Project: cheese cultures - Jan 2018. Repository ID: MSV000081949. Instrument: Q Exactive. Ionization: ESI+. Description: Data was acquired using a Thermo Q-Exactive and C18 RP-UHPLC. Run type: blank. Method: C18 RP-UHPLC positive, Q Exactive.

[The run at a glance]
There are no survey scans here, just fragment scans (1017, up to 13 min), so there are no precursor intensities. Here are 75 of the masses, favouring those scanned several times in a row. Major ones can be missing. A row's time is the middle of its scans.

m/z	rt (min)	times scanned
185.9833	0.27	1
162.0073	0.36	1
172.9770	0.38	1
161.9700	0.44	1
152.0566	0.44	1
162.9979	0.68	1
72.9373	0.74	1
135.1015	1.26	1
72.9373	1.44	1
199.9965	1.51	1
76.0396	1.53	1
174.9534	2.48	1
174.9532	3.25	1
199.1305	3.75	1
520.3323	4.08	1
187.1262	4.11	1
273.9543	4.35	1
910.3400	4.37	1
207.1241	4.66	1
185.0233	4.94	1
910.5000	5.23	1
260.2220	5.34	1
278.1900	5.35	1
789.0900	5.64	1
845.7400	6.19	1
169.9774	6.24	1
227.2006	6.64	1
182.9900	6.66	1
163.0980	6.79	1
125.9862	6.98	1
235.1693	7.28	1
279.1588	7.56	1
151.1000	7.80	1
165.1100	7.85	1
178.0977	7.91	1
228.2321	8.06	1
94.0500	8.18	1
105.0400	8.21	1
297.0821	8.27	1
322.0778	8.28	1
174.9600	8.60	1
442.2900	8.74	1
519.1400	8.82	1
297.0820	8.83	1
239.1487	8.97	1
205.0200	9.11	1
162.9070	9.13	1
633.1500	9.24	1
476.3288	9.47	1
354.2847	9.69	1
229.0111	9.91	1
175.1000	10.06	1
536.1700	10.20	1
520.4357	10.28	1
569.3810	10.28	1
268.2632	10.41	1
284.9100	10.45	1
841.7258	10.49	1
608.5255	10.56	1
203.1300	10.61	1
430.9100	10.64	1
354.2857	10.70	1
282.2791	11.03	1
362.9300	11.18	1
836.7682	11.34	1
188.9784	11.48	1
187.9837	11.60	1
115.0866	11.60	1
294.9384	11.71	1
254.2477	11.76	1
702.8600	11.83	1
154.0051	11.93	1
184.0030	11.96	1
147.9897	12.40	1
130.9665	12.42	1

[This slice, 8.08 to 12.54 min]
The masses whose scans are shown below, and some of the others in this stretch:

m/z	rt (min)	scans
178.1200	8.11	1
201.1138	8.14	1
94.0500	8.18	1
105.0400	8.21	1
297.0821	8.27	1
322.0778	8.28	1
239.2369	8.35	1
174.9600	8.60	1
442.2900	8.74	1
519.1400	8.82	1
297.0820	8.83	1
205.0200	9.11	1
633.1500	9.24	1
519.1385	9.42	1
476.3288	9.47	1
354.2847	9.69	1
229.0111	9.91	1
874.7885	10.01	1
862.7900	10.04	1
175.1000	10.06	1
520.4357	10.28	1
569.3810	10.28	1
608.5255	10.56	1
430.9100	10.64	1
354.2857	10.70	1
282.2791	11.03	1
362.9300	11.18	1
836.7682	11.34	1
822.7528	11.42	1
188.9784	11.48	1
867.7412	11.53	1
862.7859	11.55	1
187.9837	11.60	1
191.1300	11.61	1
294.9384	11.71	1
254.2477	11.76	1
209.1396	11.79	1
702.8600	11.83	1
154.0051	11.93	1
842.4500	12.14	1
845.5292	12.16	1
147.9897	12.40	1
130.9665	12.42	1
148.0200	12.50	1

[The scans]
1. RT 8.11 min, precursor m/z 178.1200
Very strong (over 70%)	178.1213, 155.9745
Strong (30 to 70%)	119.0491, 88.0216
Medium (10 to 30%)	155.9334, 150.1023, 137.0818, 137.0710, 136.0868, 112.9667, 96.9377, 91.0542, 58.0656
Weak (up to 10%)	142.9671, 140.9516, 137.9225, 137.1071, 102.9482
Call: C11H16NO+; most likely C11H15NO as [M+H]+. No structure assigned.

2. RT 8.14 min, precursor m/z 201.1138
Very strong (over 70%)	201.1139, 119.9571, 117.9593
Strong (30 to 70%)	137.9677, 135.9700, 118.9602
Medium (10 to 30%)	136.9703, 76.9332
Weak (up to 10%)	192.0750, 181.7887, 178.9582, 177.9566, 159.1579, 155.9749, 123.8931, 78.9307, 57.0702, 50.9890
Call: Likely inorganic or metal-containing ion.

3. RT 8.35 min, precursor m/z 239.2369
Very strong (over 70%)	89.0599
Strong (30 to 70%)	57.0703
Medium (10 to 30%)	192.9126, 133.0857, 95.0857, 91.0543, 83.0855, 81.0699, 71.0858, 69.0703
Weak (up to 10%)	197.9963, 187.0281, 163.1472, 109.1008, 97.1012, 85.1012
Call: Ion formula probably C16H31O+. This ion alone may not settle the call. Much of the strong signal is not assigned to this ion.

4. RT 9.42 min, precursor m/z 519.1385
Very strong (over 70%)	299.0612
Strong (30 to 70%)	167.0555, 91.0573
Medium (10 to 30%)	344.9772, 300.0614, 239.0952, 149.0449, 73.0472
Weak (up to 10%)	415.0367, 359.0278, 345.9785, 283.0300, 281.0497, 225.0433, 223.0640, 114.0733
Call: Likely siloxane background ion.

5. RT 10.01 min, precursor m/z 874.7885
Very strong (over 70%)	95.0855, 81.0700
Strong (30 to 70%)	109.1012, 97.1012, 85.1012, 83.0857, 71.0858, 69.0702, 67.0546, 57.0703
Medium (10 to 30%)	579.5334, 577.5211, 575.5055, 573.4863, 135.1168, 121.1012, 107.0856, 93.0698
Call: Ion formula probably C55H104NO6+.
Annotated peaks: 57.0703: C4H9+; 67.0546: C5H7+; 69.0702: C5H9+; 71.0858: C5H11+; 81.0700: C6H9+; 83.0857: C6H11+; 85.1012: C6H13+; 93.0698: C7H9+; 95.0855: C7H11+; 97.1012: C7H13+; 107.0856: C8H11+; 109.1012: C8H13+; 121.1012: C9H13+; 135.1168: C10H15+; 573.4863: C37H65O4+; 575.5055: C37H67O4+; 577.5211: C37H69O4+; 579.5334: C37H71O4+

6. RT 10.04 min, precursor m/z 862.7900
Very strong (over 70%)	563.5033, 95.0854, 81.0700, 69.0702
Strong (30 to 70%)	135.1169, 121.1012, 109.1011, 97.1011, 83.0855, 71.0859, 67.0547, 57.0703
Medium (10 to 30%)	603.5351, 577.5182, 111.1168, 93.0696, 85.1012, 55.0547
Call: Level 3: TG 51:2 | C54H100O6 | [M+NH4]+. Only the total of carbons and double bonds is known.
Annotated peaks: 55.0547: C4H7+; 57.0703: C4H9+; 67.0547: C5H7+; 69.0702: C5H9+; 71.0859: C5H11+; 81.0700: C6H9+; 83.0855: C6H11+; 85.1012: C6H13+; 93.0696: C7H9+; 95.0854: C7H11+; 97.1011: C7H13+; 109.1011: C8H13+; 111.1168: C8H15+; 121.1012: C9H13+; 135.1169: C10H15+; 563.5033: C36H67O4+; 577.5182: C37H69O4+; 603.5351: C39H71O4+

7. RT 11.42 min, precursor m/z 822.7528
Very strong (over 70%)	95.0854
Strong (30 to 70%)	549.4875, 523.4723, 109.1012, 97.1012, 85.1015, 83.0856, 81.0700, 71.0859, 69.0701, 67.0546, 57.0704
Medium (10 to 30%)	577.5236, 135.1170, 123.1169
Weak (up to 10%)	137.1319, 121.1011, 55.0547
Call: C51H100NO6+; most likely C51H96O6 as [M+NH4]+. No structure assigned. Class: Glycerolipids.
Annotated peaks: 55.0547: C4H7+; 57.0704: C4H9+; 67.0546: C5H7+; 69.0701: C5H9+; 71.0859: C5H11+; 81.0700: C6H9+; 83.0856: C6H11+; 85.1015: C6H13+; 95.0854: C7H11+; 97.1012: C7H13+; 109.1012: C8H13+; 121.1011: C9H13+; 123.1169: C9H15+; 135.1170: C10H15+; 137.1319: C10H17+; 523.4723: C33H63O4+; 549.4875: C35H65O4+

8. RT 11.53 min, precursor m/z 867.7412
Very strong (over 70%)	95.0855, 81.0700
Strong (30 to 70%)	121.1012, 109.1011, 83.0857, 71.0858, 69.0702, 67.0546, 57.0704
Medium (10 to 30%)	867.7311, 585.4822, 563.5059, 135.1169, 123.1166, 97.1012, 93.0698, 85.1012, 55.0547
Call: C54H100NaO6+; most likely C54H100O6 as [M+Na]+. No structure assigned. Class: Glycerolipids.
Annotated peaks: 55.0547: C4H7+; 57.0704: C4H9+; 67.0546: C5H7+; 69.0702: C5H9+; 71.0858: C5H11+; 81.0700: C6H9+; 83.0857: C6H11+; 85.1012: C6H13+; 93.0698: C7H9+; 95.0855: C7H11+; 97.1012: C7H13+; 109.1011: C8H13+; 121.1012: C9H13+; 123.1166: C9H15+; 135.1169: C10H15+; 563.5059: C36H67O4+; 867.7311: C54H100NaO6+ (precursor)

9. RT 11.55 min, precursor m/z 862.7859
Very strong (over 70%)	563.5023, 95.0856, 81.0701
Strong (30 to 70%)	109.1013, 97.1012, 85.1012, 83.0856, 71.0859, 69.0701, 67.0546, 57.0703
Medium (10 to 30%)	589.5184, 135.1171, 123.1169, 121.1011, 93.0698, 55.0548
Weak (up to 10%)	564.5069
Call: Appears at about the same time as scan 8, and the two masses fit one molecule, C54H100O6, as [M+Na]+ there and [M+NH4]+ here. triacylglycerol; TG 51:2; C54H100O6; [M+NH4]+.
Annotated peaks: 55.0548: C4H7+; 57.0703: C4H9+; 67.0546: C5H7+; 69.0701: C5H9+; 71.0859: C5H11+; 81.0701: C6H9+; 83.0856: C6H11+; 85.1012: C6H13+; 93.0698: C7H9+; 95.0856: C7H11+; 97.1012: C7H13+; 109.1013: C8H13+; 121.1011: C9H13+; 123.1169: C9H15+; 135.1171: C10H15+; 563.5023: C36H67O4+; 589.5184: C38H69O4+

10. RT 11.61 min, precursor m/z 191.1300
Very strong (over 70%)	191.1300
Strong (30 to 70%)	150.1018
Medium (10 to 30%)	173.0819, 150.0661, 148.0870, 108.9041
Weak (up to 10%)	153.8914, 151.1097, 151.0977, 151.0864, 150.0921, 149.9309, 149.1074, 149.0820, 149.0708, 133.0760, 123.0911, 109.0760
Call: Ion formula probably C10H15N4+. The call may need more than this one scan.
Annotated peaks: 109.0760: C6H9N2+ loss of C4H6N2; 123.0911: C7H11N2+ loss of C3H4N2; 133.0760: C8H9N2+ loss of C2H6N2; 148.0870: C8H10N3+ loss of C2H5N; 149.0820: C7H9N4+ loss of C3H6; 149.1074: C9H13N2+ loss of CH2N2; 150.1018: C8H12N3+ loss of C2H3N; 151.0977: C7H11N4+ loss of C3H4; 151.1097: C8H13N3+•; 191.1300: C10H15N4+ (precursor)

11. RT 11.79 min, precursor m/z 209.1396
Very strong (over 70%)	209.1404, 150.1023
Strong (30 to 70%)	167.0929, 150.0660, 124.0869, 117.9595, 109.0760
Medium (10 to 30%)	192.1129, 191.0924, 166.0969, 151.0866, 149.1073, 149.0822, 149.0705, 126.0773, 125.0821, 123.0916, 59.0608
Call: The ion is C10H17N4O+. This ion alone may not settle the call.
Annotated peaks: 59.0608: C2H7N2+; 109.0760: C6H9N2+; 123.0916: C7H11N2+ loss of C3H6N2O; 124.0869: C6H10N3+ loss of C4H7NO; 125.0821: C5H9N4+ loss of C5H8O; 149.0705: C8H9N2O+ loss of C2H8N2; 149.0822: C7H9N4+ loss of C3H8O; 149.1073: C9H13N2+ loss of CH4N2O; 150.0660: C7H8N3O+ loss of C3H9N; 150.1023: C8H12N3+ loss of C2H5NO; 151.0866: C8H11N2O+ loss of C2H6N2; 166.0969: C8H12N3O+ loss of C2H5N; 167.0929: C7H11N4O+ loss of C3H6; 192.1129: C10H14N3O+ loss of NH3; 209.1404: C10H17N4O+ (precursor)

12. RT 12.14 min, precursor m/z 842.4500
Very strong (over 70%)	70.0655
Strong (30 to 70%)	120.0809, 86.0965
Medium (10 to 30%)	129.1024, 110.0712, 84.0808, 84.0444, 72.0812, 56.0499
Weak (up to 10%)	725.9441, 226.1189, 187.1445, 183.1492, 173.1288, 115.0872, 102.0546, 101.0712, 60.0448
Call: Fragments with one fitting formula: 129.1024 C6H13N2O+, 120.0809 C8H10N+, 110.0712 C5H8N3+, 101.0712 C4H9N2O+, 86.0965 C5H12N+, 84.0808 C5H10N+, 84.0444 C4H6NO+, 72.0812 C4H10N+, 70.0655 C4H8N+, 56.0499 C3H6N+. Commonly read as 120.0809 (phenylalanine immonium), 110.0712 (histidine immonium), 86.0965 (leucine or isoleucine immonium), though other structures fit.

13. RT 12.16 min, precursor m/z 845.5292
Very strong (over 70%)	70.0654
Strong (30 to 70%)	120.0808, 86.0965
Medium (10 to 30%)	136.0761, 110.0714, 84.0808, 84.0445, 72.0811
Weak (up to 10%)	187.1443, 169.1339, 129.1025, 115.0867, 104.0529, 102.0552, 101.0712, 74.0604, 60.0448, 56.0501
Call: Fragments with one fitting formula: 169.1339 C9H17N2O+, 136.0761 C8H10NO+, 129.1025 C6H13N2O+, 120.0808 C8H10N+, 115.0867 C5H11N2O+, 110.0714 C5H8N3+, 102.0552 C4H8NO2+, 101.0712 C4H9N2O+, 86.0965 C5H12N+, 84.0808 C5H10N+, 84.0445 C4H6NO+, 72.0811 C4H10N+, 70.0654 C4H8N+, 56.0501 C3H6N+. Commonly read as 120.0808 (phenylalanine immonium), 110.0714 (histidine immonium), 86.0965 (leucine or isoleucine immonium), though other structures fit.

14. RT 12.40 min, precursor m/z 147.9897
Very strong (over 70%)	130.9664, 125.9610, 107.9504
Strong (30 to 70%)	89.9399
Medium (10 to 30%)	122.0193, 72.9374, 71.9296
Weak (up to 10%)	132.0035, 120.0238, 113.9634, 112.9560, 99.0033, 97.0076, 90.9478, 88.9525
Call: Likely inorganic or metal-containing ion.

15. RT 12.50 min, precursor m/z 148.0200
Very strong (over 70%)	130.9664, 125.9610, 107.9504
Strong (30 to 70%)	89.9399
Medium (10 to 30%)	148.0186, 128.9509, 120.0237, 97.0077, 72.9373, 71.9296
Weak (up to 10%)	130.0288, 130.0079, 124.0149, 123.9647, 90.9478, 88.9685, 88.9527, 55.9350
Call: Likely inorganic or metal-containing ion.

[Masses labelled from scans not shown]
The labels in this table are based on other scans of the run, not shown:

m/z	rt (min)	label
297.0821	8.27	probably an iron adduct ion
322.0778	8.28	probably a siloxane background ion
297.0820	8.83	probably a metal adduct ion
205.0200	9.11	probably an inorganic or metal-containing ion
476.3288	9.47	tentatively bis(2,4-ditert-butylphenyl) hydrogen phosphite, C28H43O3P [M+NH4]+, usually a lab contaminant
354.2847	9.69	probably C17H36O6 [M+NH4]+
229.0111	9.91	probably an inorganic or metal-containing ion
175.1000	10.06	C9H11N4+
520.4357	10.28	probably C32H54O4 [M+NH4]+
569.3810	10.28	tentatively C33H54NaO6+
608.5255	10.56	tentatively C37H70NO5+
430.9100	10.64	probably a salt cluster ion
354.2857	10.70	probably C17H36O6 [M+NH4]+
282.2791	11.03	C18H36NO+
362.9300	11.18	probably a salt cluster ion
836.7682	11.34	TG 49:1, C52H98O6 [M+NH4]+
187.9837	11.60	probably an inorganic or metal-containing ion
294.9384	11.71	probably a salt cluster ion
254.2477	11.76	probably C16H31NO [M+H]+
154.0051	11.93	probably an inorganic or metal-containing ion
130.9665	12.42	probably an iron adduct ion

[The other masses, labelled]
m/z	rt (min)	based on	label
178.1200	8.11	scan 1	probably C11H15NO [M+H]+
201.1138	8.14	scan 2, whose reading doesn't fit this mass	unknown
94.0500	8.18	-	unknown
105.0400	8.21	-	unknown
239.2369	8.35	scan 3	tentatively C16H31O+ (the spectrum may be mixed)
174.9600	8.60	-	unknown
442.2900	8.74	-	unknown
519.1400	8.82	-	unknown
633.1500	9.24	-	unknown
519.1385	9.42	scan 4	probably a siloxane background ion
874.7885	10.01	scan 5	tentatively C55H104NO6+
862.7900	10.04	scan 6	TG 51:2, C54H100O6 [M+NH4]+
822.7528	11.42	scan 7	probably C51H96O6 [M+NH4]+
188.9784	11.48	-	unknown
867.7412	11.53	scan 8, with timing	probably [M+Na]+ of the molecule that gives 862.7859 (TG 51:2)
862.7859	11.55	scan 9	TG 51:2, C54H100O6 [M+NH4]+
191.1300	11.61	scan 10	tentatively C10H15N4+
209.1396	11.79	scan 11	probably C10H17N4O+
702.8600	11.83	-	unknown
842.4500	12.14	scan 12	unknown
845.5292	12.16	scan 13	unknown
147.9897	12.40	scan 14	probably an inorganic or metal-containing ion
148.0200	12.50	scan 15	probably an inorganic or metal-containing ion

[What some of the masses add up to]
- At 11.55 min, 2 masses probably come from one molecule, TG 51:2 (C54H100O6): 862.7859 [M+NH4]+ and 867.7412 [M+Na]+.